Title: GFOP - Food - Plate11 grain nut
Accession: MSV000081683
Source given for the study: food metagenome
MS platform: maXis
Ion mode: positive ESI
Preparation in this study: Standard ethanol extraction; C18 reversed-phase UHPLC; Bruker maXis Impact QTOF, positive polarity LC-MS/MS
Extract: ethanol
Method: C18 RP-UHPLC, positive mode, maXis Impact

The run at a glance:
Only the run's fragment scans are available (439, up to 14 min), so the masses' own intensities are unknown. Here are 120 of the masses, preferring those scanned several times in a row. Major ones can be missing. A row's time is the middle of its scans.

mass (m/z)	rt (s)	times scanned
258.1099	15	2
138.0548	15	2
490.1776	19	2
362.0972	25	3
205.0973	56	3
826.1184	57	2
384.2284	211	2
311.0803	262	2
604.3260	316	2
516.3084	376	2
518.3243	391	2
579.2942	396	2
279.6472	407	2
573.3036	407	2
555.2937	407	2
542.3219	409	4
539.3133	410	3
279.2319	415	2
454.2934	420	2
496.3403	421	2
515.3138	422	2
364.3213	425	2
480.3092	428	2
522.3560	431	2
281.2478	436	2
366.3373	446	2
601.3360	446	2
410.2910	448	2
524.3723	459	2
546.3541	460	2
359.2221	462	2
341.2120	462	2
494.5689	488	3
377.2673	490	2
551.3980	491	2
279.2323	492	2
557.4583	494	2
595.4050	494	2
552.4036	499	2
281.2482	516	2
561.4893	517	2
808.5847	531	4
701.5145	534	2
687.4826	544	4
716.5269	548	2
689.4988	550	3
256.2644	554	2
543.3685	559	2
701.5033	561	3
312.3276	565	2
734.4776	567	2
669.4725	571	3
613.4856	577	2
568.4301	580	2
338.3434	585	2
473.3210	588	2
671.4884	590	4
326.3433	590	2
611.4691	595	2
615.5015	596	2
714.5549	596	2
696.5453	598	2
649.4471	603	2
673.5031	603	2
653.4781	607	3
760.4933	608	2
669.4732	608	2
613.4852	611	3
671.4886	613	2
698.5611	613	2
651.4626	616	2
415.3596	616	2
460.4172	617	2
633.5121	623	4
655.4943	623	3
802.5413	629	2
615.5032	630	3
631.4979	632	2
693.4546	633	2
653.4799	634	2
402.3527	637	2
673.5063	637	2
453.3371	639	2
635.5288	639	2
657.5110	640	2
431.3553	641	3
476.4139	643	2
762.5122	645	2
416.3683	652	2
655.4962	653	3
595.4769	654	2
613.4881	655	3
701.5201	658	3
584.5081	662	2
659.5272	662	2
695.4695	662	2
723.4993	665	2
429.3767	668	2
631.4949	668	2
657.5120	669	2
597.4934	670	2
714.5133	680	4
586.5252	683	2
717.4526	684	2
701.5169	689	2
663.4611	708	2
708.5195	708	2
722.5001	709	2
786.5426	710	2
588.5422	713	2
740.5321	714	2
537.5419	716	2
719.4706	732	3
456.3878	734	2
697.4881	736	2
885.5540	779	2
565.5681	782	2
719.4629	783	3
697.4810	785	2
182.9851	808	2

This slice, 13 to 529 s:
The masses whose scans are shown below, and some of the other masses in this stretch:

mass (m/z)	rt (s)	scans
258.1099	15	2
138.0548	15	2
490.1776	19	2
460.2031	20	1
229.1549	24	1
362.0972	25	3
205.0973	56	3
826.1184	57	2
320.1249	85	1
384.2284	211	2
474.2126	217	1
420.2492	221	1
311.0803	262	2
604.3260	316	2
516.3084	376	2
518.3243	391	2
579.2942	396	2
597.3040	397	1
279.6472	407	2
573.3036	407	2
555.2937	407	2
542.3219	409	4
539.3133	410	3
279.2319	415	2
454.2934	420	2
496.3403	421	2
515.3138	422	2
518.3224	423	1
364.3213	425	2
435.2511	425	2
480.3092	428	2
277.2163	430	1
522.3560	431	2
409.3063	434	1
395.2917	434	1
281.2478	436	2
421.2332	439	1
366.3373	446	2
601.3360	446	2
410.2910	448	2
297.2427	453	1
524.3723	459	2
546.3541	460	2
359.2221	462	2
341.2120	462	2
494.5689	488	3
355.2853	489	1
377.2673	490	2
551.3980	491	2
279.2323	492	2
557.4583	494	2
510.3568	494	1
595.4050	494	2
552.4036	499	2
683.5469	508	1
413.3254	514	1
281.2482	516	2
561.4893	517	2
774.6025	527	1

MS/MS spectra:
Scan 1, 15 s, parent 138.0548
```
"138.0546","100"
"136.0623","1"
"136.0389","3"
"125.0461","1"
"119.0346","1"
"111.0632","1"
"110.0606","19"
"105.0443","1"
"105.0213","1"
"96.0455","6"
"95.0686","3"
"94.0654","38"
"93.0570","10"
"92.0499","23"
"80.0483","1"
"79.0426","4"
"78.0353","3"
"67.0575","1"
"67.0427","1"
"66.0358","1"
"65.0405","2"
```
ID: Ion formula C7H8NO2+; adduct and structure open. Class: Pyridines and derivatives.
Peak formulas, by exact mass: 79.0426 C5H5N+•; 92.0499 C6H6N+ loss of CH2O2; 93.0570 C6H7N+•; 94.0654 C6H8N+ loss of CO2; 96.0455 C5H6NO+ loss of C2H2O; 110.0606 C6H8NO+ loss of CO; 138.0546 C7H8NO2+ (precursor)

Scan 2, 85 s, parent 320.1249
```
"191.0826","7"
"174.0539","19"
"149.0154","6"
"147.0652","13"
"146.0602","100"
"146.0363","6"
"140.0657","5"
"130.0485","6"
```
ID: Likely formula C15H17N3O5 ([M+H]+, ion C15H18N3O5+).
Structure candidates for C15H17N3O5 [M+H]+, most likely first: NC(=O)CCC(NC(=O)CC1C(=O)Nc2ccccc21)C(=O)O (in silico) 15%; something else 85%
Peak formulas, by exact mass: 146.0602 C9H8NO+; 191.0826 C10H11N2O2+

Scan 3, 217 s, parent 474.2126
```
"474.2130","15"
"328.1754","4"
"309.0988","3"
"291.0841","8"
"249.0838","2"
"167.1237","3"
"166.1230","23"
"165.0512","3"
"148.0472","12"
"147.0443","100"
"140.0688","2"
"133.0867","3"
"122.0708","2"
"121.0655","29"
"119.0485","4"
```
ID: Likely formula C25H31NO8 ([M+H]+, ion C25H32NO8+). Class: Cinnamic acids and derivatives.
Structure candidates for C25H31NO8 [M+H]+, most likely first: CN(C)CCc1ccc(OC2OC(COC(=O)C=Cc3ccc(O)cc3)C(O)C(O)C2O)cc1 (in silico) 19%; something else 81%
Peak formulas, by exact mass: 119.0485 C8H7O+; 121.0655 C8H9O+; 147.0443 C9H7O2+; 166.1230 C10H16NO+; 474.2130 C25H32NO8+ (precursor)

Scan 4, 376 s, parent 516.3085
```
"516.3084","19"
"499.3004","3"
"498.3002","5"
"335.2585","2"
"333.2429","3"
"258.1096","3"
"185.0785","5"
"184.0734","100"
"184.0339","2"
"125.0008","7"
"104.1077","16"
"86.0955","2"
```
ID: Level 3: LPC 18:4 | C26H46NO7P | [M+H]+.
Peak formulas, by exact mass: 104.1077 C5H14NO+; 125.0008 C2H6O4P+; 184.0734 C5H15NO4P+; 498.3002 C26H45NO6P+ loss of H2O; 516.3084 C26H47NO7P+ (precursor)

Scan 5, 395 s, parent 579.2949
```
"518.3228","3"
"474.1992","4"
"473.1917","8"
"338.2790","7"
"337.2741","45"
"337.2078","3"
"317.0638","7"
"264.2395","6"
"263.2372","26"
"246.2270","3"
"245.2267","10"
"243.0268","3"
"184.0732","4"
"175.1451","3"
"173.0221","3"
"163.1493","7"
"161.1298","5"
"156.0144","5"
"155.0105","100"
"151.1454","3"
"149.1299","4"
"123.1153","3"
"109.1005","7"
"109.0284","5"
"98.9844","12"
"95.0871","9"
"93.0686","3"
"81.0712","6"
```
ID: Ion formula probably C27H48O11P+. Class: Glycerophospholipids.
Peak formulas, by exact mass: 98.9844 H4O4P+; 109.0284 C6H5O2+; 109.1005 C8H13+; 155.0105 C3H8O5P+; 163.1493 C12H19+; 245.2267 C18H29+; 263.2372 C18H31O+; 317.0638 C9H18O10P+; 337.2741 C21H37O3+

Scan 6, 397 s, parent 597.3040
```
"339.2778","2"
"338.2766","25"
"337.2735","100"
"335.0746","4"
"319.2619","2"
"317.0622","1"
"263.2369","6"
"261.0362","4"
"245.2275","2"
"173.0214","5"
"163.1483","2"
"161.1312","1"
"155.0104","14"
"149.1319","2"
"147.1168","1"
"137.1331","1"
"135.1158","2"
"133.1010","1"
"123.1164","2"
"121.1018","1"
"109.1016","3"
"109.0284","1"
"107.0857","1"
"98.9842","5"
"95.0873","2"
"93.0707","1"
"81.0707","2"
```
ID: Tentatively the lipid LPI 18:2 (C27H49O12P, [M+H]+).
Peak formulas, by exact mass: 98.9842 H4O4P+; 155.0104 C3H8O5P+; 173.0214 C3H10O6P+; 261.0362 C6H14O9P+; 263.2369 C18H31O+; 335.0746 C9H20O11P+; 337.2735 C21H37O3+

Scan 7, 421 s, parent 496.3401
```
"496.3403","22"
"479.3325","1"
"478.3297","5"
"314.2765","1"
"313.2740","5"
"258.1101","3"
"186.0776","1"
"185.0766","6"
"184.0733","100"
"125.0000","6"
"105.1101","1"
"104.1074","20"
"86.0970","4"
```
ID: Lipid: LPC 16:0 (C24H50NO7P, [M+H]+). Branching and the place of the chain on the backbone are not determined.
Peak formulas, by exact mass: 104.1074 C5H14NO+; 125.0000 C2H6O4P+; 184.0733 C5H15NO4P+; 313.2740 C19H37O3+; 478.3297 C24H49NO6P+ loss of H2O; 496.3403 C24H51NO7P+ (precursor)

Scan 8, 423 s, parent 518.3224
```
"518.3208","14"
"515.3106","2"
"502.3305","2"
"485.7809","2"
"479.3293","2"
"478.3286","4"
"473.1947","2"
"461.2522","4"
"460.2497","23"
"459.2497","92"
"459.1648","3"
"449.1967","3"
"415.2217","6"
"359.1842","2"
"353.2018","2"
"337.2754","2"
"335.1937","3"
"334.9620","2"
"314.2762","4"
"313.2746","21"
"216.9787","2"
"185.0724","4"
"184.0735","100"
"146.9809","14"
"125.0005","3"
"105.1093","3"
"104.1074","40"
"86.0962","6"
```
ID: Comes out with scan 7, and the two masses fit one molecule, C24H50NO7P, as [M+H]+ there and [M+Na]+ here. So this ion is probably C24H50NNaO7P+.
Peak formulas, by exact mass: 86.0962 C5H12N+; 104.1074 C5H14NO+; 313.2746 C19H37O3+; 415.2217 C19H37NaO6P+; 459.2497 C21H41NaO7P+ loss of C3H9N; 518.3208 C24H50NNaO7P+ (precursor)

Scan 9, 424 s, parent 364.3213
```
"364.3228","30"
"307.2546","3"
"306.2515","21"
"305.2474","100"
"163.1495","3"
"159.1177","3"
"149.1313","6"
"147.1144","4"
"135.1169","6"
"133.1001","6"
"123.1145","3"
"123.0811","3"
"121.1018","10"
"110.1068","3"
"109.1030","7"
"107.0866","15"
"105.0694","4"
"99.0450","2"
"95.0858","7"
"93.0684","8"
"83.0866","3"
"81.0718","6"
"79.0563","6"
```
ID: Likely formula C23H42NO2 ([M]+, ion C23H42NO2+). Class: Organonitrogen compounds.
Peak formulas, by exact mass: 95.0858 C7H11+; 105.0694 C8H9+; 107.0866 C8H11+; 121.1018 C9H13+; 135.1169 C10H15+; 305.2474 C20H33O2+ loss of C3H9N; 364.3228 C23H42NO2+ (precursor)

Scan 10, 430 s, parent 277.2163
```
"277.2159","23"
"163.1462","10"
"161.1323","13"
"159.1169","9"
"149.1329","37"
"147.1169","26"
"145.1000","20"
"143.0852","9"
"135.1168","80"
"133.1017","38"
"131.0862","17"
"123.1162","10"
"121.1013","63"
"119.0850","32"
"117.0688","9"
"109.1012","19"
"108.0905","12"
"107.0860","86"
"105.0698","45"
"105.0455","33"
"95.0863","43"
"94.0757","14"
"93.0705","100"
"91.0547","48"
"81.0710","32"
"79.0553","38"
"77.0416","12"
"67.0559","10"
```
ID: Ion formula C18H29O2+; adduct and structure open.
Peak formulas, by exact mass: 79.0553 C6H7+; 81.0710 C6H9+; 91.0547 C7H7+; 93.0705 C7H9+; 95.0863 C7H11+; 105.0698 C8H9+; 107.0860 C8H11+; 109.1012 C8H13+; 119.0850 C9H11+; 121.1013 C9H13+; 123.1162 C9H15+; 131.0862 C10H11+; 133.1017 C10H13+; 135.1168 C10H15+; 143.0852 C11H11+; 147.1169 C11H15+; 149.1329 C11H17+; 159.1169 C12H15+; 161.1323 C12H17+; 277.2159 C18H29O2+ (precursor)

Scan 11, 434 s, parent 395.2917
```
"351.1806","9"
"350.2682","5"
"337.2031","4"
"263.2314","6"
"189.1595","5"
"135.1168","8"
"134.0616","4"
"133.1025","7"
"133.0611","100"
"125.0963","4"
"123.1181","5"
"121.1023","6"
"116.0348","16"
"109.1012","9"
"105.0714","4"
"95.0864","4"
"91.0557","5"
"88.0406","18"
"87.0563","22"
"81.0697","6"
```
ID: [M+H]+ of C22H38N2O4. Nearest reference: FA 18:2 amide of asparagine; the fit is partial. Compound class: N-acyl amide.
Peak formulas, by exact mass: 81.0697 C6H9+; 87.0563 C3H7N2O+; 95.0864 C7H11+; 109.1012 C8H13+; 116.0348 C4H6NO3+; 121.1023 C9H13+; 123.1181 C9H15+; 133.0611 C4H9N2O3+; 133.1025 C10H13+; 135.1168 C10H15+; 189.1595 C9H21N2O2+

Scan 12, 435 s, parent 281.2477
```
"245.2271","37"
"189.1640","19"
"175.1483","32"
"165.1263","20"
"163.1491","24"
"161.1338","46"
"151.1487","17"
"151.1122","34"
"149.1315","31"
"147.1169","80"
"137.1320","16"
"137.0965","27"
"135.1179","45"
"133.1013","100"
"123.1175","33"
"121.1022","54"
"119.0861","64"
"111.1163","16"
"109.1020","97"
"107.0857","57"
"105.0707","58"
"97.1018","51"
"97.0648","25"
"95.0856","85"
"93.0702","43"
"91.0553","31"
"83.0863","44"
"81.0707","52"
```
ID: Ion formula C18H33O2+; adduct and structure open. Class: Fatty Acyls.
Peak formulas, by exact mass: 81.0707 C6H9+; 83.0863 C6H11+; 91.0553 C7H7+; 93.0702 C7H9+; 95.0856 C7H11+; 97.0648 C6H9O+; 97.1018 C7H13+; 105.0707 C8H9+; 107.0857 C8H11+; 109.1020 C8H13+; 111.1163 C8H15+; 119.0861 C9H11+; 121.1022 C9H13+; 123.1175 C9H15+; 133.1013 C10H13+; 135.1179 C10H15+; 137.0965 C9H13O+; 137.1320 C10H17+; 147.1169 C11H15+; 151.1122 C10H15O+; 151.1487 C11H19+; 163.1491 C12H19+; 245.2271 C18H29+ loss of 2 H2O

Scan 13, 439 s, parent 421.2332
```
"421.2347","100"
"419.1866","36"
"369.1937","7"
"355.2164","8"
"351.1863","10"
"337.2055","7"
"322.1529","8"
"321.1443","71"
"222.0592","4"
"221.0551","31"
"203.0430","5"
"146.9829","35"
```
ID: Likely formula C18H39O7P ([M+Na]+, ion C18H39NaO7P+). Class: Organic phosphoric acids and derivatives.
Structure candidates for C18H39O7P [M+Na]+, most likely first: Tri(butoxyethyl)phosphate, CCCCOCCOP(=O)(OCCOCCCC)OCCOCCCC 16%; something else 84%
Peak formulas, by exact mass: 146.9829 C2H5NaO4P+; 221.0551 C6H15NaO5P+; 321.1443 C12H27NaO6P+; 421.2347 C18H39NaO7P+ (precursor)

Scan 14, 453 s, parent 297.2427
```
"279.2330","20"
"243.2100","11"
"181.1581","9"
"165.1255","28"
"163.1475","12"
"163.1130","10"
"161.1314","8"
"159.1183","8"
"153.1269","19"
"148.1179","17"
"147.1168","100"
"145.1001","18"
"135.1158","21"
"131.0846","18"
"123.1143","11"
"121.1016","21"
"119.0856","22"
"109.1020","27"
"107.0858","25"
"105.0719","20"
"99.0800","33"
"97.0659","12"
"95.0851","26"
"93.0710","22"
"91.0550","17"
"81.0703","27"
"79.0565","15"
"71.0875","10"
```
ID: Ion formula C18H33O3+; adduct and structure open.
Peak formulas, by exact mass: 81.0703 C6H9+; 91.0550 C7H7+; 93.0710 C7H9+; 95.0851 C7H11+; 97.0659 C6H9O+; 99.0800 C6H11O+; 107.0858 C8H11+; 109.1020 C8H13+; 119.0856 C9H11+; 121.1016 C9H13+; 147.1168 C11H15+; 153.1269 C10H17O+; 163.1130 C11H15O+; 181.1581 C12H21O+; 243.2100 C18H27+ loss of 3 H2O; 279.2330 C18H31O2+ loss of H2O

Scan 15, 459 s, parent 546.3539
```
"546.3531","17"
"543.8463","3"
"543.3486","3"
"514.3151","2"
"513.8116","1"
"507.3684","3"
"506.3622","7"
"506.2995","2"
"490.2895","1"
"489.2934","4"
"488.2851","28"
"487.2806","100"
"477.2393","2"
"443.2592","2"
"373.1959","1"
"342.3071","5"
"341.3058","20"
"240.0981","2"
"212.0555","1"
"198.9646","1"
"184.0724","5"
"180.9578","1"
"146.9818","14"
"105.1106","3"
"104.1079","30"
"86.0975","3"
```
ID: C26H54NO7P, [M+Na]+: LPC 18:0 or an isomer (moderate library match). Belongs to lysophosphatidylcholine.
Peak formulas, by exact mass: 86.0975 C5H12N+; 104.1079 C5H14NO+; 146.9818 C2H5NaO4P+; 341.3058 C21H41O3+; 487.2806 C23H45NaO7P+ loss of C3H9N; 546.3531 C26H54NNaO7P+ (precursor)

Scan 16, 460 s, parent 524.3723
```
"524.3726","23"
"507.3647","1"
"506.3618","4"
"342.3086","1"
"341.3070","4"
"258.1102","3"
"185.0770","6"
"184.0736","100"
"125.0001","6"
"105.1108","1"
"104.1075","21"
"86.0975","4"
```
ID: Comes out with scan 15, and together they fit one molecule, C26H54NO7P, as [M+Na]+ there and [M+H]+ here. LPC 18:0, C26H54NO7P, [M+H]+; lysophosphatidylcholine by its class-specific fragments. The spectrum gives chain length, not branching or attachment site.
Peak formulas, by exact mass: 104.1075 C5H14NO+; 125.0001 C2H6O4P+; 184.0736 C5H15NO4P+; 341.3070 C21H41O3+; 506.3618 C26H53NO6P+ loss of H2O; 524.3726 C26H55NO7P+ (precursor)

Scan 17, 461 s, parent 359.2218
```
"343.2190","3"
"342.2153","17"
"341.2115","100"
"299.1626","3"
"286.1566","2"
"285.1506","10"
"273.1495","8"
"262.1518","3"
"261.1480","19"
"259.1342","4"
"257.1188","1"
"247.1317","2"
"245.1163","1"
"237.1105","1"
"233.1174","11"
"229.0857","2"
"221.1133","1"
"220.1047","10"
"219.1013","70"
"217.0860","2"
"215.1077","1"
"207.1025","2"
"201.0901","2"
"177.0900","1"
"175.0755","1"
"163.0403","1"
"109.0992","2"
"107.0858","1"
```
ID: Tentative: Cannabidiolic acid (C22H30O4, [M+H]+), C=C(C)C1CCC(C)=CC1c1c(O)cc(CCCCC)c(C(=O)O)c1O, or a close isomer. Compound class: Benzenoids > Benzene and substituted derivatives.
Peak formulas, by exact mass: 207.1025 C12H15O3+; 219.1013 C13H15O3+; 233.1174 C14H17O3+; 261.1480 C16H21O3+ loss of C6H10O; 273.1495 C17H21O3+ loss of C5H10O; 285.1506 C18H21O3+ loss of C4H10O; 341.2115 C22H29O3+ loss of H2O

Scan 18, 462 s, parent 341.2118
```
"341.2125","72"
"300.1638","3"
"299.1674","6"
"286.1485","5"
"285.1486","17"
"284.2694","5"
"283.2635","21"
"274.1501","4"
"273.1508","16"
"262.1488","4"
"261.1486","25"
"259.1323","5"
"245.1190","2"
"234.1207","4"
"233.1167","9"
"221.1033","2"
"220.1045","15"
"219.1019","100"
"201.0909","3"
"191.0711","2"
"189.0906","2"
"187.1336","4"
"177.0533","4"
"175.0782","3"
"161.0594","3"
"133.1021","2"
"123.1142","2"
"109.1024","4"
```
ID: Elutes with scan 17, and together they fit one molecule, C22H30O4, as [M+H]+ there and [M+H-H2O]+ here. So this ion is probably C22H29O3+.
Peak formulas, by exact mass: 187.1336 C10H19O3+; 219.1019 C13H15O3+; 233.1167 C14H17O3+; 259.1323 C16H19O3+ loss of C6H10; 261.1486 C16H21O3+ loss of C6H8; 273.1508 C17H21O3+ loss of C5H8; 285.1486 C18H21O3+ loss of C4H8; 341.2125 C22H29O3+ (precursor)

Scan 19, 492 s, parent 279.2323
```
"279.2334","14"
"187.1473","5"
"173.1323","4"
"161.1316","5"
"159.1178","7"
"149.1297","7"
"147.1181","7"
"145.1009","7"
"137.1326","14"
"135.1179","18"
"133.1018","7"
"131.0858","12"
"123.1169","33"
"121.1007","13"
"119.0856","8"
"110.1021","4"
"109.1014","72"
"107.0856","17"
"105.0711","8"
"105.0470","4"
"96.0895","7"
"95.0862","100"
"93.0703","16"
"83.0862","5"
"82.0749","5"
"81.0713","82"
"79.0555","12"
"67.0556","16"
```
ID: Likely the lipid FA 18:3 (C18H30O2, [M+H]+).
Peak formulas, by exact mass: 83.0862 C6H11+; 93.0703 C7H9+; 95.0862 C7H11+; 105.0711 C8H9+; 107.0856 C8H11+; 109.1014 C8H13+; 119.0856 C9H11+; 121.1007 C9H13+; 123.1169 C9H15+; 131.0858 C10H11+; 133.1018 C10H13+; 135.1179 C10H15+; 137.1326 C10H17+; 145.1009 C11H13+; 147.1181 C11H15+; 279.2334 C18H31O2+ (precursor)

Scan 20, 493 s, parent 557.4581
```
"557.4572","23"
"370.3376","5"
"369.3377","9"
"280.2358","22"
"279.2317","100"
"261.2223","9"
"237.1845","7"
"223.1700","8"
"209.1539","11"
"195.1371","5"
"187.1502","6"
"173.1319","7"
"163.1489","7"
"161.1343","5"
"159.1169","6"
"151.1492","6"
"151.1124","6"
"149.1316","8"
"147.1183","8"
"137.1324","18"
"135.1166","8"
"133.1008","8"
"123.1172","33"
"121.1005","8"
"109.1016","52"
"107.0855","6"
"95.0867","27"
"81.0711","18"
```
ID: Appears at about the same time as scan 19, and the two masses fit one molecule, C18H30O2, as [M+H]+ there and [2M+H]+ here. So this ion is probably C36H61O4+.
Peak formulas, by exact mass: 81.0711 C6H9+; 95.0867 C7H11+; 107.0855 C8H11+; 109.1016 C8H13+; 123.1172 C9H15+; 133.1008 C10H13+; 135.1166 C10H15+; 137.1324 C10H17+; 151.1124 C10H15O+; 151.1492 C11H19+; 159.1169 C12H15+; 163.1489 C12H19+; 173.1319 C13H17+; 209.1539 C13H21O2+; 223.1700 C14H23O2+; 237.1845 C15H25O2+; 261.2223 C18H29O+; 279.2317 C18H31O2+; 369.3377 C23H45O3+; 557.4572 C36H61O4+ (precursor)

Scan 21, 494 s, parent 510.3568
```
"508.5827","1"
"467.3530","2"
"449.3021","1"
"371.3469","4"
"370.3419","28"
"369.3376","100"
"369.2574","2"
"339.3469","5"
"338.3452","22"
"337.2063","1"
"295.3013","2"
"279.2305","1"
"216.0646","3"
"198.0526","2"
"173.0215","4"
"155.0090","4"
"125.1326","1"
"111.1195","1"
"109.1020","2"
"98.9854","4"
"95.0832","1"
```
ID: Fragments are those of a lysophosphatidylethanolamine. Mass fits LPE 20:0, C25H52NO7P, as [M+H]+.
Peak formulas, by exact mass: 98.9854 H4O4P+; 369.3376 C23H45O3+

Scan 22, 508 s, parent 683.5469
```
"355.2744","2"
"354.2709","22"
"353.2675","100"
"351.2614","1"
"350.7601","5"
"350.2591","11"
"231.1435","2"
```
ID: Ion formula C38H76NaO8+; adduct and structure open.

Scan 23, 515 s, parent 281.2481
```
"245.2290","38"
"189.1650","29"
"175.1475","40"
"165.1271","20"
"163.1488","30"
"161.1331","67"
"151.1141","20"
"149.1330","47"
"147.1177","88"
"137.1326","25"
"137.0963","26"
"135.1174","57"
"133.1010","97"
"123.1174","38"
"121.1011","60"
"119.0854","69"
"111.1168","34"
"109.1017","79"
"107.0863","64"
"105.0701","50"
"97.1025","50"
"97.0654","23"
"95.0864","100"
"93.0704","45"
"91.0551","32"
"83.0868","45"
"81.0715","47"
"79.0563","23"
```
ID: Ion formula C18H33O2+; adduct and structure open. Class: Fatty Acyls.
Peak formulas, by exact mass: 91.0551 C7H7+; 93.0704 C7H9+; 95.0864 C7H11+; 97.0654 C6H9O+; 105.0701 C8H9+; 107.0863 C8H11+; 109.1017 C8H13+; 111.1168 C8H15+; 119.0854 C9H11+; 121.1011 C9H13+; 123.1174 C9H15+; 133.1010 C10H13+; 135.1174 C10H15+; 137.0963 C9H13O+; 137.1326 C10H17+; 147.1177 C11H15+; 149.1330 C11H17+; 163.1488 C12H19+; 165.1271 C11H17O+

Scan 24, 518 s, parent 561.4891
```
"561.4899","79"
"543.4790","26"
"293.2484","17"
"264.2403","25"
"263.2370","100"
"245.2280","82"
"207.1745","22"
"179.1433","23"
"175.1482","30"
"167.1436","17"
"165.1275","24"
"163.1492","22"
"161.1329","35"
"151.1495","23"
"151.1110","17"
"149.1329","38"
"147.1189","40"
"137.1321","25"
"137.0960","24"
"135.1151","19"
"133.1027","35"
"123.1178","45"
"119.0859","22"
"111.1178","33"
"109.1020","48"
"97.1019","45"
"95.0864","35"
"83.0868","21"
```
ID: Ion formula C36H65O4+; adduct and structure open. Class: Fatty Acyls.
Peak formulas, by exact mass: 95.0864 C7H11+; 97.1019 C7H13+; 109.1020 C8H13+; 111.1178 C8H15+; 119.0859 C9H11+; 123.1178 C9H15+; 137.0960 C9H13O+; 137.1321 C10H17+; 149.1329 C11H17+; 151.1495 C11H19+; 161.1329 C12H17+; 163.1492 C12H19+; 165.1275 C11H17O+; 167.1436 C11H19O+; 175.1482 C13H19+; 179.1433 C12H19O+; 207.1745 C14H23O+; 245.2280 C18H29+; 263.2370 C18H31O+; 293.2484 C19H33O2+; 543.4790 C36H63O3+ loss of H2O; 561.4899 C36H65O4+ (precursor)

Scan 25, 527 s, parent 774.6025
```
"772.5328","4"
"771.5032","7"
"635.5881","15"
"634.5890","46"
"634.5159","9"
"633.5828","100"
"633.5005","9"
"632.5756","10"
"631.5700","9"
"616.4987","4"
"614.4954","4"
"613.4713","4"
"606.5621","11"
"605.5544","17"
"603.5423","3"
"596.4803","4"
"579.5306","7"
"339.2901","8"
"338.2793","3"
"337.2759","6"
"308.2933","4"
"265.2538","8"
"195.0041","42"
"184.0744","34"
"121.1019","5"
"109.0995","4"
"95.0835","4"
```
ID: Ion formula C43H85NO8P+; adduct and structure open. Class: Glycerophospholipids.
Peak formulas, by exact mass: 121.1019 C9H13+; 184.0744 C5H15NO4P+; 265.2538 C18H33O+; 337.2759 C21H37O3+; 339.2901 C21H39O3+; 614.4954 C35H69NO5P+; 631.5700 C41H75O4+; 632.5756 C37H79NO4P+; 633.5828 C41H77O4+; 634.5159 C35H73NO6P+

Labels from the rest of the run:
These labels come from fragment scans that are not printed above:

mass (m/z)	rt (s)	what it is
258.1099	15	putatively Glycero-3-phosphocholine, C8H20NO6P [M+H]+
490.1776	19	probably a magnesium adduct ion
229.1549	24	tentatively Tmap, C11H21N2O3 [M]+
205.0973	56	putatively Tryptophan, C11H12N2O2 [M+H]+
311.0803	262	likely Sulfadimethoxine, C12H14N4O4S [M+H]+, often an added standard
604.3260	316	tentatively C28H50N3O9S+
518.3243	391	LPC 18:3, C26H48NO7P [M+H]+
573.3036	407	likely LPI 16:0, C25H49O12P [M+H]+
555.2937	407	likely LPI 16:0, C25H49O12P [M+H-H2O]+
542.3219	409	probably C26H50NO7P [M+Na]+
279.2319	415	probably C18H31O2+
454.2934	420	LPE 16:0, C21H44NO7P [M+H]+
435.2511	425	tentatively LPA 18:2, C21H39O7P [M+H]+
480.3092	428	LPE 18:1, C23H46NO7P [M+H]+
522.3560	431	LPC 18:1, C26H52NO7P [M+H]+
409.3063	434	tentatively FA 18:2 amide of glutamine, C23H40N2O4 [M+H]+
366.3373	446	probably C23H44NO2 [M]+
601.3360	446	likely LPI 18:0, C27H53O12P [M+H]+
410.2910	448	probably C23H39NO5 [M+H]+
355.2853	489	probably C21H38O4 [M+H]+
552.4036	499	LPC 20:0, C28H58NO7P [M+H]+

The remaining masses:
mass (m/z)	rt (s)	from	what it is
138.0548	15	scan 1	C7H8NO2+
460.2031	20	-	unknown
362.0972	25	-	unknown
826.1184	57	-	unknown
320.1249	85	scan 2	probably C15H17N3O5 [M+H]+
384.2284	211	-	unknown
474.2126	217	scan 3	probably C25H31NO8 [M+H]+
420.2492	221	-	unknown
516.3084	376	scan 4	LPC 18:4, C26H46NO7P [M+H]+
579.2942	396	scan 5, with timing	probably [M+H-H2O]+ of the molecule that gives 597.3040 (tentatively LPI 18:2)
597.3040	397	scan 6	tentatively LPI 18:2, C27H49O12P [M+H]+
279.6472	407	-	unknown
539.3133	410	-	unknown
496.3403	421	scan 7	LPC 16:0, C24H50NO7P [M+H]+
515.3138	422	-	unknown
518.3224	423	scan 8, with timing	probably [M+Na]+ of the molecule that gives 496.3403 (LPC 16:0)
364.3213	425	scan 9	probably C23H42NO2 [M]+
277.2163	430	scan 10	C18H29O2+
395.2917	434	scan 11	tentatively FA 18:2 amide of asparagine or an isomer, C22H38N2O4 [M+H]+
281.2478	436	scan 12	C18H33O2+
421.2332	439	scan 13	probably C18H39O7P [M+Na]+
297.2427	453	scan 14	C18H33O3+
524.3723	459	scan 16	LPC 18:0, C26H54NO7P [M+H]+
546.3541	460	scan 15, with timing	probably [M+Na]+ of the molecule that gives 524.3723 (LPC 18:0)
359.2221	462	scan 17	tentatively Cannabidiolic acid or an isomer, C22H30O4 [M+H]+
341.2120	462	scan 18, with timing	probably [M+H-H2O]+ of the molecule that gives 359.2221 (tentatively Cannabidiolic acid or an isomer)
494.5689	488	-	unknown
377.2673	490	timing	probably [M+Na]+ of the molecule that gives 355.2853 (C21H38O4)
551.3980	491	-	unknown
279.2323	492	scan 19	likely FA 18:3, C18H30O2 [M+H]+
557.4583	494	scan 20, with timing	probably [2M+H]+ of the molecule that gives 279.2323 (likely FA 18:3)
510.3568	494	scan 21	LPE 20:0, C25H52NO7P [M+H]+
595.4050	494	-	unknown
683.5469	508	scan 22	C38H76NaO8+
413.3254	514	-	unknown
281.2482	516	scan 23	C18H33O2+
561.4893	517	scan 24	C36H65O4+
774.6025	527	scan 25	C43H85NO8P+

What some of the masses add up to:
- At 397 s, 2 masses probably come from one molecule, tentatively LPI 18:2 (C27H49O12P): 597.3040 [M+H]+ and 579.2942 [M+H-H2O]+.
- At 421 s, 2 masses probably come from one molecule, LPC 16:0 (C24H50NO7P): 496.3403 [M+H]+ and 518.3224 [M+Na]+.
- At 459 s, 2 masses probably come from one molecule, LPC 18:0 (C26H54NO7P): 524.3723 [M+H]+ and 546.3541 [M+Na]+.
- At 462 s, 2 masses probably come from one molecule, tentatively Cannabidiolic acid or an isomer (C22H30O4): 359.2221 [M+H]+ and 341.2120 [M+H-H2O]+.
- At 489 s, 2 masses probably come from one molecule, C21H38O4: 355.2853 [M+H]+ and 377.2673 [M+Na]+.
- At 492 s, 2 masses probably come from one molecule, likely FA 18:3 (C18H30O2): 279.2323 [M+H]+ and 557.4583 [2M+H]+.